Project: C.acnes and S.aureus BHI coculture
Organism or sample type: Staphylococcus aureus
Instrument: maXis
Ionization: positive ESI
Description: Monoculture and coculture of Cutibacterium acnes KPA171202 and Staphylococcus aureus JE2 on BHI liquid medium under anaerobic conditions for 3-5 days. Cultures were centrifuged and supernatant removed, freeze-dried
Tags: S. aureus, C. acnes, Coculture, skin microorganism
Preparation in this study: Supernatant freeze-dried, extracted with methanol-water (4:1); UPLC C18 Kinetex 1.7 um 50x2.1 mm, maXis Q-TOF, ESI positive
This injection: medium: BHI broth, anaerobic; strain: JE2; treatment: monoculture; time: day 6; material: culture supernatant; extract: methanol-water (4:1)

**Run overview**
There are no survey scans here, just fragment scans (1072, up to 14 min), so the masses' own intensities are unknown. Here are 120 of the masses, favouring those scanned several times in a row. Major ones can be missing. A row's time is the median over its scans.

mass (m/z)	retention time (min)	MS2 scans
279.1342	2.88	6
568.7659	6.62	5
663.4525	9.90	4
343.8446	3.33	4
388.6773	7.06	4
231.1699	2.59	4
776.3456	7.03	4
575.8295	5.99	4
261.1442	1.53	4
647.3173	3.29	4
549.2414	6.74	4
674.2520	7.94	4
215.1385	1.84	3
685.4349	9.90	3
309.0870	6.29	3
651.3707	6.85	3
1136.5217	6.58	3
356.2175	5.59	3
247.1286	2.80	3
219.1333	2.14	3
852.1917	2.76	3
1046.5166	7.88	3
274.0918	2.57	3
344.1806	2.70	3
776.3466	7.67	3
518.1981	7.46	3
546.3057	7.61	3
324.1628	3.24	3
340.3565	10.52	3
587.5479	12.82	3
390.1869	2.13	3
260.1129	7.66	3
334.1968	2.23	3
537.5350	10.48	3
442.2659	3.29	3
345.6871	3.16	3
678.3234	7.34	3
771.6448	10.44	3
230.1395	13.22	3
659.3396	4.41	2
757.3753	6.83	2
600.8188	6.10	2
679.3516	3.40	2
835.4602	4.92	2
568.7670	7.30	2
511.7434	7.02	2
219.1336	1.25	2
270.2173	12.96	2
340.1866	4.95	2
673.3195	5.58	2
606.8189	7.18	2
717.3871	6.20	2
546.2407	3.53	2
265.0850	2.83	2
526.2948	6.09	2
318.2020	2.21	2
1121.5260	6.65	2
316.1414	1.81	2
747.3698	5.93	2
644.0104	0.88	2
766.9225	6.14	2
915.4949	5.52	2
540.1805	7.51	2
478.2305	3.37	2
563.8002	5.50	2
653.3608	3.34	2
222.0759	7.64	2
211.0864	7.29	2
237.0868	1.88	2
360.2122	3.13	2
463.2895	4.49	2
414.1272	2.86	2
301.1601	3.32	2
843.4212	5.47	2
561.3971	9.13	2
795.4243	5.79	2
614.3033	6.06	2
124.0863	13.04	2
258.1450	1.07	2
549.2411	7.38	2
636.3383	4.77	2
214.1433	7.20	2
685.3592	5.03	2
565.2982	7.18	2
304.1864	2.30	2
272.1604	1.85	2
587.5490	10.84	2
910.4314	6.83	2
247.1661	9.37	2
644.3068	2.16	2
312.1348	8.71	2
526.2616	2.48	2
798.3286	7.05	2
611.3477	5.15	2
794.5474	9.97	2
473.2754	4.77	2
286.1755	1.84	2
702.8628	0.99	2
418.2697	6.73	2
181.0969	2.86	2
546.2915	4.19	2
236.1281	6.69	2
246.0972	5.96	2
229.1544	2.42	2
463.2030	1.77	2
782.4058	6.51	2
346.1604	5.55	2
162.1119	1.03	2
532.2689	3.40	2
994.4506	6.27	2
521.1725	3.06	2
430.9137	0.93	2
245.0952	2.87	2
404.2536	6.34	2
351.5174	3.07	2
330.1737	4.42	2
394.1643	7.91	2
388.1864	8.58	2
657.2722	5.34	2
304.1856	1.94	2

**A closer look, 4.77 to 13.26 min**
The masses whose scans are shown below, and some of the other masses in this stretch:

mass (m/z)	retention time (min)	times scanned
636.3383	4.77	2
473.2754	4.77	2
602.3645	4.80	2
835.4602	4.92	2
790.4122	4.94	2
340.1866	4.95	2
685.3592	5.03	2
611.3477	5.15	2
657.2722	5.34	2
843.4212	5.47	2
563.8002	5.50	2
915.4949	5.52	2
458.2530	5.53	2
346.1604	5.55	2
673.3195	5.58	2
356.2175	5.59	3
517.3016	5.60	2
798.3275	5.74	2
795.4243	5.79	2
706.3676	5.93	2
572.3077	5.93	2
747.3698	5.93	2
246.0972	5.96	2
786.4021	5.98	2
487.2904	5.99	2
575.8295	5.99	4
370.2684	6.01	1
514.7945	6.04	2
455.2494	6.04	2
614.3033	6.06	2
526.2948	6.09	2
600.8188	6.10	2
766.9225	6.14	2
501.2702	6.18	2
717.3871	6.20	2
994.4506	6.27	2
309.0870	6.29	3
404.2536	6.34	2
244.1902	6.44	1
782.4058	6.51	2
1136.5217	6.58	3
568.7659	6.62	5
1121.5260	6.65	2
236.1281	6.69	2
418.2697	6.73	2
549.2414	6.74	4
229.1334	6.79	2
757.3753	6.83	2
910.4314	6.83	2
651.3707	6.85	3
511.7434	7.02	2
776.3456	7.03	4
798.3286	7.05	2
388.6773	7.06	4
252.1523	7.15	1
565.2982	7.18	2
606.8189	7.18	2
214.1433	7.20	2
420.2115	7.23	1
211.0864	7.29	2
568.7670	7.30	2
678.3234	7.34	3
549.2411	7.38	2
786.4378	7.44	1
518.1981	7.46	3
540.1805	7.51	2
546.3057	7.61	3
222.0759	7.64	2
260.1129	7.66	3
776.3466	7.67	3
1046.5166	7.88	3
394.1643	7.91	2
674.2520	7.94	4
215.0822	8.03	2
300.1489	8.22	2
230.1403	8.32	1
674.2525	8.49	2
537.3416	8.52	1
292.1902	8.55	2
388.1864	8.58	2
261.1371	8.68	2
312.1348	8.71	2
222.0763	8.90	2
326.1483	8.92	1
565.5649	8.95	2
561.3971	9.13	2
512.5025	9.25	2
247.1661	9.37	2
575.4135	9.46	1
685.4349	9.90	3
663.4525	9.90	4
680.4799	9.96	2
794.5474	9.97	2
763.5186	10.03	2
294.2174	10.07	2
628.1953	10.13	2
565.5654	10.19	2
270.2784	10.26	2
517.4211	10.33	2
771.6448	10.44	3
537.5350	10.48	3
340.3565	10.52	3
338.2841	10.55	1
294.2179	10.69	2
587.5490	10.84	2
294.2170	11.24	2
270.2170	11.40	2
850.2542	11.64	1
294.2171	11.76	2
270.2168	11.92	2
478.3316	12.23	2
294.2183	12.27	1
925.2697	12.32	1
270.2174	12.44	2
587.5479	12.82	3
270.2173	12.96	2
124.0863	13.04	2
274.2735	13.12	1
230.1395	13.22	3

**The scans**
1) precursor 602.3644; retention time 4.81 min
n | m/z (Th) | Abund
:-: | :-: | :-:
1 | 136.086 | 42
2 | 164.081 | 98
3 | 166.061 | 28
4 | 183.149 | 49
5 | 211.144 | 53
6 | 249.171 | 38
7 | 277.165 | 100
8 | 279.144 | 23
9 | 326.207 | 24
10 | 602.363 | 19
Low-mass fragments fit 136.086 C7H10N3+.

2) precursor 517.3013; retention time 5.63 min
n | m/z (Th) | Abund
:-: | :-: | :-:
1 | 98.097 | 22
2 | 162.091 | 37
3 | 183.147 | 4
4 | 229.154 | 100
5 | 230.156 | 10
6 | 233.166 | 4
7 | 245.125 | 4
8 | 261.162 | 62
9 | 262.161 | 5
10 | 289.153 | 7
Ion C27H41N4O6+, likely [M+H]+ of C27H40N4O6; structure open. (p = 0.78).
Assigned peaks: 98.097 = C6H12N+ | 162.091 = C10H12NO+ | 229.154 = C11H21N2O3+ | 261.162 = C20H21+ | 289.153 = C16H21N2O3+

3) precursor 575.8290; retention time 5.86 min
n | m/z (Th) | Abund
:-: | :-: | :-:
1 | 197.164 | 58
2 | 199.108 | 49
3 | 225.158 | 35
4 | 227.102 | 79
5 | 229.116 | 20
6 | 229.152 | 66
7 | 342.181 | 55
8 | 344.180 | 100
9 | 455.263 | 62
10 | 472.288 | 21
No annotation.

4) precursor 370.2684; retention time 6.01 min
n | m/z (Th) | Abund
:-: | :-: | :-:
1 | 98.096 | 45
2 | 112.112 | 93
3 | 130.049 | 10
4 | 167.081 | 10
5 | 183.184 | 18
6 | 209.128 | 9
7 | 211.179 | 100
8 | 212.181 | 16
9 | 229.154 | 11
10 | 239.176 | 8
Tentative composition C19H36N3O4+. This scan alone may not settle the call. (p = 0.83).
Assigned peaks: 98.096 = C6H12N+ | 112.112 = C7H14N+ | 130.049 = C5H8NO3+ | 167.081 = C8H11N2O2+ | 183.184 = C11H23N2+ | 209.128 = C11H17N2O2+ | 211.179 = C12H23N2O+ | 229.154 = C11H21N2O3+

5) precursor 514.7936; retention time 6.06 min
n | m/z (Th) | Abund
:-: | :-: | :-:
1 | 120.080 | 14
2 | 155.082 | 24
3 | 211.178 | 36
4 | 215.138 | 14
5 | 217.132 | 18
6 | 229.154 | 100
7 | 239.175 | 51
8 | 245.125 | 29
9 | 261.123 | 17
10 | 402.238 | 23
Low-mass fragments fit 120.080 C8H10N+.

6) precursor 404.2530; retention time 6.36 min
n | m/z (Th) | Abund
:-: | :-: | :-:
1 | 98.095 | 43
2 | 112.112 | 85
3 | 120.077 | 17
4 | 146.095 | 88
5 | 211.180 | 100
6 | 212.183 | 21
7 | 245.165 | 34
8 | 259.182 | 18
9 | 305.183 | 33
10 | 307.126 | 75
Low-mass fragments fit 112.112 C7H14N+.

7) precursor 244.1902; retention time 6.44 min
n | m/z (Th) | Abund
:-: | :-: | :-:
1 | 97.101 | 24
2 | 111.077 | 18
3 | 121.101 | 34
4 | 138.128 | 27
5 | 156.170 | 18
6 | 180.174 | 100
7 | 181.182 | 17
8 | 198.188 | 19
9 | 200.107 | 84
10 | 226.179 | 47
Ion C13H26NO3+, likely [M+H]+ of C13H25NO3; structure open. (p = 0.89).
Assigned peaks: 97.101 = C7H13+ | 121.101 = C9H13+ | 138.128 = C9H16N+ | 180.174 = C12H22N+ | 226.179 = C13H24NO2+
Ranked candidates for C13H25NO3 [M+H]+: 0.41 N-Undecanoylglycine, CCCCCCCCCCC(=O)NCC(=O)O | 0.59 other

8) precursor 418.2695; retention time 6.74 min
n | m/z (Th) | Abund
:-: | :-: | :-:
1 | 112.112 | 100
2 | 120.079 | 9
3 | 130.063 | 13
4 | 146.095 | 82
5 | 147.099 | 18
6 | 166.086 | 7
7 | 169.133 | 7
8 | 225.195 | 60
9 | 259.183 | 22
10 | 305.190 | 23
Tentative composition C23H36N3O4+. (p = 0.58).
Assigned peaks: 112.112 = C7H14N+ | 120.079 = C8H10N+ | 146.095 = C10H12N+ | 166.086 = C9H12NO2+ | 169.133 = C9H17N2O+ | 225.195 = C13H25N2O+ | 305.190 = C22H25O+
Ranked candidates for C23H35N3O4 [M+H]+: 0.38 CCC(C)C(N)C(=O)NCC1CCC(C(=O)NC(Cc2ccccc2)C(=O)O)CC1 | 0.62 other

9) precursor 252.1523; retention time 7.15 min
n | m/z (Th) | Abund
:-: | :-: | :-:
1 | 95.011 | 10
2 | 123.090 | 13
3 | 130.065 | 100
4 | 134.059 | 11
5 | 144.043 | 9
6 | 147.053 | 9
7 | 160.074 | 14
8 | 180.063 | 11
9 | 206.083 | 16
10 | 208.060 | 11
No confident match or formula.

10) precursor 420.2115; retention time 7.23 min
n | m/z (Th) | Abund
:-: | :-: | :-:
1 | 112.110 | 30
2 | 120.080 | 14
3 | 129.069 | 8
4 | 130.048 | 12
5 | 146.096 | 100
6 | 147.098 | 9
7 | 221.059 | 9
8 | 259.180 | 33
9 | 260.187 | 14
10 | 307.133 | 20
Low-mass fragments fit 146.096 C10H12N+, 129.069 C10H9+, 120.080 C8H10N+.

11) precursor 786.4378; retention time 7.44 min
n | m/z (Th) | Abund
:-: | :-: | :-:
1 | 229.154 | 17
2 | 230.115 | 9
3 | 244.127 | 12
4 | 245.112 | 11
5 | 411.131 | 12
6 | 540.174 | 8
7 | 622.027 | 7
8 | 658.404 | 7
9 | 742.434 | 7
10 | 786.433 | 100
No confident match or formula.

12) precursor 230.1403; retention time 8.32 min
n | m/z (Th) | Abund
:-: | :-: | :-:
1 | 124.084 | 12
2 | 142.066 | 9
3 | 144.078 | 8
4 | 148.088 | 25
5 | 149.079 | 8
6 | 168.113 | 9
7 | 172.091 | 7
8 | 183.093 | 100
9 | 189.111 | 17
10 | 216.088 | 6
Tentative composition C12H16N5+. The call may need more than this one scan.

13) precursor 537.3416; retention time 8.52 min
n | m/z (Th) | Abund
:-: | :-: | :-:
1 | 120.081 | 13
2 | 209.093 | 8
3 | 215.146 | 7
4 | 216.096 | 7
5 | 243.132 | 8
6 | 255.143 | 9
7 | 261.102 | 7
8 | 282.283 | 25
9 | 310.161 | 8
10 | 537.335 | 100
Low-mass fragments fit 120.081 C8H10N+.

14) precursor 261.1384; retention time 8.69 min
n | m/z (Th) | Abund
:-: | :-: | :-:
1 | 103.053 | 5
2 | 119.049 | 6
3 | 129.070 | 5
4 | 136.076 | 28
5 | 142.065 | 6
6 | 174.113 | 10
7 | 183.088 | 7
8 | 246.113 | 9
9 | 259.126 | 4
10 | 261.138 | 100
Tentative composition C18H17N2+.

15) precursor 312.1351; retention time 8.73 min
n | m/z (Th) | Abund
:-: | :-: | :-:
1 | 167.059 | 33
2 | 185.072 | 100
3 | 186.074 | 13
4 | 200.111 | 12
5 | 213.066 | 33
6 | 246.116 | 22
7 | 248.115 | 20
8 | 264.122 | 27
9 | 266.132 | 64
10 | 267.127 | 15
Tentative composition C17H18N3O3+. This scan alone may not settle the call.

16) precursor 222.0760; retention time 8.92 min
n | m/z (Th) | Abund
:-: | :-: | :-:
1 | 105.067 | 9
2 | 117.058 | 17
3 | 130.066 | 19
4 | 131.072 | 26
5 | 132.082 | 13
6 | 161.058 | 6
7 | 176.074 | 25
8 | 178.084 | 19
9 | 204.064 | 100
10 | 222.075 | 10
Ion C11H12NO4+, likely [M+H]+ of C11H11NO4; structure open. This scan alone may not settle the call. (p = 0.80).
Assigned peaks: 117.058 = C8H7N+• | 131.072 = C9H9N+• | 204.064 = C11H10NO3+ | 222.075 = C11H12NO4+ precursor

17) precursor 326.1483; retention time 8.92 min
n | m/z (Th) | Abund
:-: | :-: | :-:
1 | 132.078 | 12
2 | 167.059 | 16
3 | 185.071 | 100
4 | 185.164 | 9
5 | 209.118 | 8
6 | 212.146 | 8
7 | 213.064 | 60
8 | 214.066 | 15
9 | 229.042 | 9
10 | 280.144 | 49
No annotation.

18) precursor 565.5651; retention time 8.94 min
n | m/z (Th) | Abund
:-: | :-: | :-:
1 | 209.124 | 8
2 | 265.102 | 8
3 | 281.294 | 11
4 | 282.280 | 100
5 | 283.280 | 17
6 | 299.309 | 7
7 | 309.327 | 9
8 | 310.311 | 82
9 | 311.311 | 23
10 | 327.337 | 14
Ion formula C36H73N2O2+; adduct and structure open. This scan alone may not settle the call.

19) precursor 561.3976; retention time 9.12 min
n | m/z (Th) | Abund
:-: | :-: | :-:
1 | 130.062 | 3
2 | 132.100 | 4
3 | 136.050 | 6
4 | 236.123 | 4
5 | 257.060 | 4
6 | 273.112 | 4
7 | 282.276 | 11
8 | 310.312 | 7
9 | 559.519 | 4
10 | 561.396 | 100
Tentative composition C28H58NaO9+. This ion alone may not settle the call.

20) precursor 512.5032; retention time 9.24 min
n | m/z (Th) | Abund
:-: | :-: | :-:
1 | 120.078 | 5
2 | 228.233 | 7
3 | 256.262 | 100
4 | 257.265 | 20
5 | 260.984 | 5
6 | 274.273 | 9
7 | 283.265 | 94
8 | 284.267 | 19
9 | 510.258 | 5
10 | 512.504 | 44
Ion formula C32H66NO3+; adduct and structure open. This scan alone may not settle the call.

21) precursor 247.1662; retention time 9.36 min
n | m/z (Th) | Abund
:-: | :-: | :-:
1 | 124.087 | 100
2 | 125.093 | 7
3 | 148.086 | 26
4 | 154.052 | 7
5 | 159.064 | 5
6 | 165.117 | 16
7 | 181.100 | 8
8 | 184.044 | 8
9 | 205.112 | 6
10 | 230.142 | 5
Tentative composition C12H19N6+. This scan alone may not settle the call. (p = 0.90).
Assigned peaks: 124.087 = C6H10N3+ | 148.086 = C8H10N3+

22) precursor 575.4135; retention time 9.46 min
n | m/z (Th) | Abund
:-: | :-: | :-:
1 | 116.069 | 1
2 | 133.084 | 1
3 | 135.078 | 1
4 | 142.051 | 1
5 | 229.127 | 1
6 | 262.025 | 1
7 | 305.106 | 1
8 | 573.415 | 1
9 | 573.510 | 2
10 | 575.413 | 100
Tentative composition C29H60NaO9+. This ion alone may not settle the call.

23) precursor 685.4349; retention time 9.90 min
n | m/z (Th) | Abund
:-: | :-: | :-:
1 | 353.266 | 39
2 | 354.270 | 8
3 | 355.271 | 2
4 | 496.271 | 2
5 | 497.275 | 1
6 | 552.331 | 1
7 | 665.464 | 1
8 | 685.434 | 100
Tentative composition C42H63NaO4P+. This ion alone may not settle the call.

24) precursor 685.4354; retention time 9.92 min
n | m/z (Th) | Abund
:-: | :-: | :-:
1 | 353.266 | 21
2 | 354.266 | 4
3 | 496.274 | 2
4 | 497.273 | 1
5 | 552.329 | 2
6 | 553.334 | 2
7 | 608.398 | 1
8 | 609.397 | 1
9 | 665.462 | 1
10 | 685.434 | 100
Tentative composition C42H63NaO4P+. This ion alone may not settle the call.

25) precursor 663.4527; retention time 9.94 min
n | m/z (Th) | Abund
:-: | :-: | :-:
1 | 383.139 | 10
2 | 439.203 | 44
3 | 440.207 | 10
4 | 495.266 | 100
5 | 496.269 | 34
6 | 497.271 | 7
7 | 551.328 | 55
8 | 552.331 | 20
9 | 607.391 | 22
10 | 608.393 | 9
[M+H]+, C42H63O4P, CC(C)(C)c1ccc(OP(=O)(Oc2ccc(C(C)(C)C)cc2C(C)(C)C)Oc2ccc(C(C)(C)C)cc2C(C)(C)C)c(C(C)(C)C)c1, Tris(2,4-di-tert-butylphenyl)phosphate [level 2].
Assigned peaks: 383.139 = C22H24O4P+ | 495.266 = C30H40O4P+ | 551.328 = C34H48O4P+ | 607.391 = C38H56O4P+

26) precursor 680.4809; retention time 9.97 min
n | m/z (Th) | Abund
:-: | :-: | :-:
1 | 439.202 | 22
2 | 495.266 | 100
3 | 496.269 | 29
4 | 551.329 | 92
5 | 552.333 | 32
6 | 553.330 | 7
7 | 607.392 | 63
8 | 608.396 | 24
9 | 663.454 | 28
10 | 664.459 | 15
Elutes with scan 25, and together they fit one molecule, C42H63O4P, as [M+H]+ there and [M+NH4]+ here. Likely Tris(2,4-di-tert-butylphenyl)phosphate, CC(C)(C)c1ccc(OP(=O)(Oc2ccc(C(C)(C)C)cc2C(C)(C)C)Oc2ccc(C(C)(C)C)cc2C(C)(C)C)c(C(C)(C)C)c1 (C42H63O4P, [M+NH4]+).

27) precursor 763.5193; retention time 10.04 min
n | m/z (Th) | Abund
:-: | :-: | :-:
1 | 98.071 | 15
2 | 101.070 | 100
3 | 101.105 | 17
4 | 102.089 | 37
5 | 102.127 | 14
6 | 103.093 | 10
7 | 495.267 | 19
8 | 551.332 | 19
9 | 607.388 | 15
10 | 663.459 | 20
Low-mass fragments fit 102.127 C6H16N+, 101.070 C4H9N2O+.

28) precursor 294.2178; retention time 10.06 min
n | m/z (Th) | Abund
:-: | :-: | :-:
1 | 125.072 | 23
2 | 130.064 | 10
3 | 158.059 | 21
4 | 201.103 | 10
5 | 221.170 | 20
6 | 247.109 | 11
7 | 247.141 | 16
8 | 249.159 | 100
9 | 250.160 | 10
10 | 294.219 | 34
Precursor loses C2H7N to 249.159.

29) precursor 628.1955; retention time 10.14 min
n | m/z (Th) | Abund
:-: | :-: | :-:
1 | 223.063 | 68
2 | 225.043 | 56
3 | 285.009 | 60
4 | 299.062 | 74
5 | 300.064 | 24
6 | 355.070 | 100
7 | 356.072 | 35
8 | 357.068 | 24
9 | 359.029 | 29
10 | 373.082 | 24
Likely siloxane background ion. (p = 0.95)

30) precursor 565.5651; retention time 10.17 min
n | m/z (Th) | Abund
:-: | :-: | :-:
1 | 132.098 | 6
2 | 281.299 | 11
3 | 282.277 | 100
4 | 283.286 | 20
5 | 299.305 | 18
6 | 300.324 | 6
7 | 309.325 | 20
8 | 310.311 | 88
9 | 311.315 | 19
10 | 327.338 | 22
[M+H]+ of C36H72N2O2; probably N-[2-(hexadecanoylamino)ethyl]octadecanamide, CCCCCCCCCCCCCCCCCC(=O)NCCNC(=O)CCCCCCCCCCCCCCC or a near isomer. This scan alone may not settle the call. (p = 0.73).
Assigned peaks: 282.277 = C18H36NO+ | 299.305 = C18H39N2O+ | 300.324 = C19H42NO+ | 309.325 = C20H41N2+

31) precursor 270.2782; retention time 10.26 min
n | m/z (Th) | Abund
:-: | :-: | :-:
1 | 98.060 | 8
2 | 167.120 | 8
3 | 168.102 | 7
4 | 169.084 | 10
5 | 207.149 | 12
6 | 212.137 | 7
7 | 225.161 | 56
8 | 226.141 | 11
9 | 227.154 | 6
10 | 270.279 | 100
Unassigned.

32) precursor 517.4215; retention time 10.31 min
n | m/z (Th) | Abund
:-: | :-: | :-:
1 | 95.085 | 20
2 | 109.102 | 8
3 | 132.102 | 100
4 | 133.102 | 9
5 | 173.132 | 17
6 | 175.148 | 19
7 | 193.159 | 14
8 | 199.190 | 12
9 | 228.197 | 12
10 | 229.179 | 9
Low-mass fragments fit 173.132 C13H17+, 132.102 C6H14NO2+, 95.085 C7H11+.

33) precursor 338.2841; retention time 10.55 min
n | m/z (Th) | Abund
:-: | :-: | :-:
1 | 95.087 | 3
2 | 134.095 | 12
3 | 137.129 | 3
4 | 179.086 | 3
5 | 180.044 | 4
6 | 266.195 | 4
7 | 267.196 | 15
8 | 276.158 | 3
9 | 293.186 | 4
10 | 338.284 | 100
Tentative composition C24H36N+.

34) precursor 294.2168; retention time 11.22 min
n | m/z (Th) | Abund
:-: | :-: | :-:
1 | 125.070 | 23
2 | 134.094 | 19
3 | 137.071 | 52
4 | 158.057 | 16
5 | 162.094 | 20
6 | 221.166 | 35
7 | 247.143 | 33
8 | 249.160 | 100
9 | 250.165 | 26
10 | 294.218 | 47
Low-mass fragments fit 137.071 C7H9N2O+.

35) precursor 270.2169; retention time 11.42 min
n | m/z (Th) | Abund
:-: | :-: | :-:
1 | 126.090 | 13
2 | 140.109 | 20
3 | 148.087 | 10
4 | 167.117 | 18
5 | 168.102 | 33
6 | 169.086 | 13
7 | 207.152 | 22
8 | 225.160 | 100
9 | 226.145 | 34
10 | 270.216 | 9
Tentative composition C14H28N3O2+. This scan alone may not settle the call.

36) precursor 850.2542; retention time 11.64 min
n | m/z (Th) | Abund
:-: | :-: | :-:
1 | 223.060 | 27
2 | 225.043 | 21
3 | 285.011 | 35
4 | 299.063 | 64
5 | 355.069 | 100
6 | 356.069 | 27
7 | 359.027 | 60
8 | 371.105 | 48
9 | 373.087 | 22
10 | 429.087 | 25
Likely siloxane background ion. (p = 0.95)

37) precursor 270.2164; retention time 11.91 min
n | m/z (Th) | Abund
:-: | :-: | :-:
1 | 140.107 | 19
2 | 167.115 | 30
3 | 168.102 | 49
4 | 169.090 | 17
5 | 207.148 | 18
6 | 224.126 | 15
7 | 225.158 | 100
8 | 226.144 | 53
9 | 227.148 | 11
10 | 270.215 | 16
Tentative composition C14H28N3O2+. This scan alone may not settle the call.

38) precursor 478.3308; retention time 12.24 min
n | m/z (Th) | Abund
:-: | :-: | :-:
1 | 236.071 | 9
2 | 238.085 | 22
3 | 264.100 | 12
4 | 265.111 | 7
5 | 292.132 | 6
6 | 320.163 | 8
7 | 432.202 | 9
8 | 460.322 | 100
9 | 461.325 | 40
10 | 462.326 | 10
Tentative composition C31H44NO3+. This scan alone may not settle the call.

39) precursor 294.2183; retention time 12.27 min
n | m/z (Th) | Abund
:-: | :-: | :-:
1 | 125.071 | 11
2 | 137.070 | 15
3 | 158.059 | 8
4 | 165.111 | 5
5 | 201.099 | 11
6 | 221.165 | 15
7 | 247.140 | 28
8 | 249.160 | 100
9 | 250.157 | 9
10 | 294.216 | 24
Precursor loses C2H7N to 249.160. Low-mass fragments fit 137.070 C7H9N2O+.

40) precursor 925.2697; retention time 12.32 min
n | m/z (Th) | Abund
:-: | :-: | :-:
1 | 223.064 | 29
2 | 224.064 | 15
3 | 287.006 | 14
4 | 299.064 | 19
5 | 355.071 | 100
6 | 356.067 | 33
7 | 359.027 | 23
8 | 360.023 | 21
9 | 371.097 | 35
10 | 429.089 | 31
Likely siloxane background ion. (p = 0.95)

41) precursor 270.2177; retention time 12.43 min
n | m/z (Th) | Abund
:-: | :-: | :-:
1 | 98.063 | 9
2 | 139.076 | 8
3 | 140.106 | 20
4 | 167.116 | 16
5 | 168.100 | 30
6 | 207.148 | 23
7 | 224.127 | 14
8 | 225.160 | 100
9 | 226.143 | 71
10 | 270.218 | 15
Tentative composition C14H28N3O2+. The call may need more than this one scan. (p = 0.57).
Assigned peaks: 140.106 = C8H14NO+ | 167.116 = C9H15N2O+ | 207.148 = C12H19N2O+ | 225.160 = C12H21N2O2+ | 270.218 = C14H28N3O2+ precursor

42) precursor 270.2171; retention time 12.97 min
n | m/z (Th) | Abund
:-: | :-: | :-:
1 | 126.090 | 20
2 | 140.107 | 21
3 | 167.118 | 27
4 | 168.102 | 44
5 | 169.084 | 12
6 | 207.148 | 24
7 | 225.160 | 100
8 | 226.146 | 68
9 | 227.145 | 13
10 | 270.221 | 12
Tentative composition C14H28N3O2+. This scan alone may not settle the call.

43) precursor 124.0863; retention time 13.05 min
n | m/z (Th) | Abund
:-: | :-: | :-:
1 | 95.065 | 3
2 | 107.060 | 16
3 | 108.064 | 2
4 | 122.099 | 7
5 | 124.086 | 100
Ion C6H10N3+, likely [M+H]+ of C6H9N3; structure open. (p = 0.83).
Assigned peaks: 107.060 = C6H7N2+ | 124.086 = C6H10N3+ precursor

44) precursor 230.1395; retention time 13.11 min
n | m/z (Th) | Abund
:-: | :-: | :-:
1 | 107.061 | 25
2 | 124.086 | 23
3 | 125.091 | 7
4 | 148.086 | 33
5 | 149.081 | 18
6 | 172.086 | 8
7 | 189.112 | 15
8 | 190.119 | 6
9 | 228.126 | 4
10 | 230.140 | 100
Tentative composition C12H16N5+. This scan alone may not settle the call. (p = 0.69).
Assigned peaks: 124.086 = C6H10N3+ | 148.086 = C8H10N3+ | 149.081 = C7H9N4+ | 172.086 = C10H10N3+ | 189.112 = C10H13N4+ | 230.140 = C12H16N5+ precursor

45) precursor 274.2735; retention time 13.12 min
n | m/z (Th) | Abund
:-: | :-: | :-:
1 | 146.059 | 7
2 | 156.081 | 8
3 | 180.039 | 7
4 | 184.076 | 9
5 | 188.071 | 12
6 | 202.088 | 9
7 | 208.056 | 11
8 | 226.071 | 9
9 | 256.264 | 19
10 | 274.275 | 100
Not annotated.

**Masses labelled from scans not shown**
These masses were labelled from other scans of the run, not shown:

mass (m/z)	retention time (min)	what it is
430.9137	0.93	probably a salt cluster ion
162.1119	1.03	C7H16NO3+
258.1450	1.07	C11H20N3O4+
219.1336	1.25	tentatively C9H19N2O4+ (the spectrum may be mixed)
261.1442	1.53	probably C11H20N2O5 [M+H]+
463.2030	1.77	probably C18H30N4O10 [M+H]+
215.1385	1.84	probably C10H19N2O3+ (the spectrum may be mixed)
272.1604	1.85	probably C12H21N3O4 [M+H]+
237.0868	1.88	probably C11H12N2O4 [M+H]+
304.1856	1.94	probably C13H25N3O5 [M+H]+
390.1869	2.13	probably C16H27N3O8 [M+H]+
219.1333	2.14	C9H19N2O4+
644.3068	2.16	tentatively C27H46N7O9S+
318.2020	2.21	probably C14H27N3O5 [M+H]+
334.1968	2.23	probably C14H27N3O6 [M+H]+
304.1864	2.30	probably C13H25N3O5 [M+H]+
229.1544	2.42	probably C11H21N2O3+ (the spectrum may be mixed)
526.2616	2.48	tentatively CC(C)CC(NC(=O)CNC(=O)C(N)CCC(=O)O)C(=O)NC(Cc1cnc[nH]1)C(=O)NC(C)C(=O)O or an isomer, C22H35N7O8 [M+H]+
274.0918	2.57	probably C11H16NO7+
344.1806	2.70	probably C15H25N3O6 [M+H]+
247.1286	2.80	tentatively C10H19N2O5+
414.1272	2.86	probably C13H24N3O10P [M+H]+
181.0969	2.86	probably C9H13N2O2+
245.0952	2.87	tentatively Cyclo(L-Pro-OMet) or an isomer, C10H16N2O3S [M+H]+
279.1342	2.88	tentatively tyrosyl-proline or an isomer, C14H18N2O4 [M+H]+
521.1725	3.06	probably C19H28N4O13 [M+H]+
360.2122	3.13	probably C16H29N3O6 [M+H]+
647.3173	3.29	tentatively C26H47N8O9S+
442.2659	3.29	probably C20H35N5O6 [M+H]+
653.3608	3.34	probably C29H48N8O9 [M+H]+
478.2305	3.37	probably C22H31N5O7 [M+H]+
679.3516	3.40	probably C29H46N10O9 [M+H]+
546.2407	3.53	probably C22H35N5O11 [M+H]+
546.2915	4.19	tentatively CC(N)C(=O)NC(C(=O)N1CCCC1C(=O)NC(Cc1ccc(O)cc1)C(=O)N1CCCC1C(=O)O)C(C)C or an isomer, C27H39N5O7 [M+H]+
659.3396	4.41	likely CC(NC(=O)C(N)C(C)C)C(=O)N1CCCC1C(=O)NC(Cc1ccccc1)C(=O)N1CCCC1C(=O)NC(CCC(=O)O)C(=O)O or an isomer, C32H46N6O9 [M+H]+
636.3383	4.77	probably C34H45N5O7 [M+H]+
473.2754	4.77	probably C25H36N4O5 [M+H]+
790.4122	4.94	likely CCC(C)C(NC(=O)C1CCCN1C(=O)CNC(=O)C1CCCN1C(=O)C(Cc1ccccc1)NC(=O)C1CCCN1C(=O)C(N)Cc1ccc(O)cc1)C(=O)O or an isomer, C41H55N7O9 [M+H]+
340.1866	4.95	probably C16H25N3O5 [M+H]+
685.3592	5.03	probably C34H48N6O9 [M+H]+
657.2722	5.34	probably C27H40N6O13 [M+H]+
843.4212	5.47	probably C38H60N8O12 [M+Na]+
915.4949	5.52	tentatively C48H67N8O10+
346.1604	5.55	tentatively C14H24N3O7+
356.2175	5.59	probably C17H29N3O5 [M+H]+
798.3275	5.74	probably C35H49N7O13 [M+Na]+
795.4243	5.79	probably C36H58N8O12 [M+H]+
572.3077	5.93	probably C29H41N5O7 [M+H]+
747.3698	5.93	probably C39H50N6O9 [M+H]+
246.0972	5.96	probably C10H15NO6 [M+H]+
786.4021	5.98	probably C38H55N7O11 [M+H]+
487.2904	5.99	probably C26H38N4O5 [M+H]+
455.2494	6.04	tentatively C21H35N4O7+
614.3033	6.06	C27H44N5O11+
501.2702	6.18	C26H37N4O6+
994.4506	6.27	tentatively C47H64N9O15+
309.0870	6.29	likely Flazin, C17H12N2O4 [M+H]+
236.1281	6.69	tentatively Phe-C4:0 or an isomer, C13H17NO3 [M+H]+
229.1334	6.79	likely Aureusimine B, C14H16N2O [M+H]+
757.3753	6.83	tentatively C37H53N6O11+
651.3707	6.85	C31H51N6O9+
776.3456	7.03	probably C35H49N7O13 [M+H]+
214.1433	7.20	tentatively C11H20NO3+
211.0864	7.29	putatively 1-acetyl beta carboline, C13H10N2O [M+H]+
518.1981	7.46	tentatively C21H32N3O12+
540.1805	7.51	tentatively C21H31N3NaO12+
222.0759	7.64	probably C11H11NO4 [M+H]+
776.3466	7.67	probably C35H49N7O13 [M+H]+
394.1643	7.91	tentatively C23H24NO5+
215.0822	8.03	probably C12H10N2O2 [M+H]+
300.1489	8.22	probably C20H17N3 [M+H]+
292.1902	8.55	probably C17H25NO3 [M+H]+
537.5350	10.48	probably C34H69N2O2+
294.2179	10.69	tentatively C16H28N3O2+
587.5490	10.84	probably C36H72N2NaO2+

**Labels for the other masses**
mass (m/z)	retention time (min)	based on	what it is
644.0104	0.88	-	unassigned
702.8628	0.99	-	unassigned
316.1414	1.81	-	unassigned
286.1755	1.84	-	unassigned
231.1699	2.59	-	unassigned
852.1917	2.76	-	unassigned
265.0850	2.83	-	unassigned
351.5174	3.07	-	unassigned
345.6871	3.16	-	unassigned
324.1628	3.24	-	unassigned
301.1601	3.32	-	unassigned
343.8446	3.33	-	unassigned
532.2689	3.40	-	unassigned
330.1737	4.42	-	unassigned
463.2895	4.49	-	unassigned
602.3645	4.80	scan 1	unassigned
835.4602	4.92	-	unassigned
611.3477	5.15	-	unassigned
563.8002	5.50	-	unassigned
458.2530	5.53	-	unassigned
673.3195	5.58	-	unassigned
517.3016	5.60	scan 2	probably C27H40N4O6 [M+H]+
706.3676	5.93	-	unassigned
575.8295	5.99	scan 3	unassigned
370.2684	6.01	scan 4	tentatively C19H36N3O4+
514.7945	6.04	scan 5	unassigned
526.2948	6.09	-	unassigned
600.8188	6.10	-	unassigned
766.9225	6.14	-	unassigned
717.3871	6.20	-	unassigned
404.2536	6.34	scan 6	unassigned
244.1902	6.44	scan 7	probably C13H25NO3 [M+H]+
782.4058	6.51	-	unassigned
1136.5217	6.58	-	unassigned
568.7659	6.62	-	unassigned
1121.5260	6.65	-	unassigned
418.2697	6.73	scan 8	tentatively C23H36N3O4+
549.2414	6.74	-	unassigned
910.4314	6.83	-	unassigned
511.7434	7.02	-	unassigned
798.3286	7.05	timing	probably [M+Na]+ of the molecule that gives 776.3456 (C35H49N7O13)
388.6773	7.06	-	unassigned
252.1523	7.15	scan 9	unassigned
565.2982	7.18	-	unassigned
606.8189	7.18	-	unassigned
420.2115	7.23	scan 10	unassigned
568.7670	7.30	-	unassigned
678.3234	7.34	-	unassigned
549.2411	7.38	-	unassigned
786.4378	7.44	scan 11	unassigned
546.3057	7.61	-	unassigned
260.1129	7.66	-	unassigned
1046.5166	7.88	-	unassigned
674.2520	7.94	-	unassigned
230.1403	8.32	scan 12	tentatively C12H16N5+
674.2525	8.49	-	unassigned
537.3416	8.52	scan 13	unassigned
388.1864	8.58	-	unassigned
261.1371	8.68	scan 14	tentatively C18H17N2+
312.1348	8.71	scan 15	tentatively C17H18N3O3+
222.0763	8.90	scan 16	probably C11H11NO4 [M+H]+
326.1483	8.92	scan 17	unassigned
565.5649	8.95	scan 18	probably C36H73N2O2+
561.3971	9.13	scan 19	tentatively C28H58NaO9+
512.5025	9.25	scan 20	probably C32H66NO3+
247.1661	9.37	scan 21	tentatively C12H19N6+
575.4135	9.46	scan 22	tentatively C29H60NaO9+
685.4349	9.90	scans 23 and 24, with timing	probably [M+Na]+ of the molecule that gives 663.4525 (putatively Tris(2,4-di-tert-butylphenyl)phosphate), usually a lab contaminant
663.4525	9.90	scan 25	putatively Tris(2,4-di-tert-butylphenyl)phosphate, C42H63O4P [M+H]+, usually a lab contaminant
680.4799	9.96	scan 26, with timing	probably [M+NH4]+ of the molecule that gives 663.4525 (putatively Tris(2,4-di-tert-butylphenyl)phosphate), usually a lab contaminant
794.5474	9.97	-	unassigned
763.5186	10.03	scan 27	unassigned
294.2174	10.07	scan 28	unassigned
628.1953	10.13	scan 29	probably a siloxane background ion
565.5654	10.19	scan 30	likely N-[2-(hexadecanoylamino)ethyl]octadecanamide or an isomer, C36H72N2O2 [M+H]+, usually a lab contaminant
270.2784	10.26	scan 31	unassigned
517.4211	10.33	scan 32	unassigned
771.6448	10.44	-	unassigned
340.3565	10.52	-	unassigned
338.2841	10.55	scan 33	tentatively C24H36N+
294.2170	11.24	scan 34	unassigned
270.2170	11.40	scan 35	tentatively C14H28N3O2+
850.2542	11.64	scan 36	probably a siloxane background ion
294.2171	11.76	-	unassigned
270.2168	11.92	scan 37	tentatively C14H28N3O2+
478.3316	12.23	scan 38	tentatively C31H44NO3+
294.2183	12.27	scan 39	unassigned
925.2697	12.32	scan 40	probably a siloxane background ion
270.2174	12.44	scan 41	tentatively C14H28N3O2+
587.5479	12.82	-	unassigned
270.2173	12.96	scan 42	tentatively C14H28N3O2+
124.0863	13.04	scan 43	probably C6H9N3 [M+H]+
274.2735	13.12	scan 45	unassigned
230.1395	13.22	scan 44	tentatively C12H16N5+

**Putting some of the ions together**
- At 7.03 min, 2 masses probably come from one molecule, C35H49N7O13: 776.3456 [M+H]+ and 798.3286 [M+Na]+.
- At 9.90 min, 3 masses probably come from one molecule, putatively Tris(2,4-di-tert-butylphenyl)phosphate (C42H63O4P), usually a lab contaminant: 663.4525 [M+H]+, 685.4349 [M+Na]+ and 680.4799 [M+NH4]+.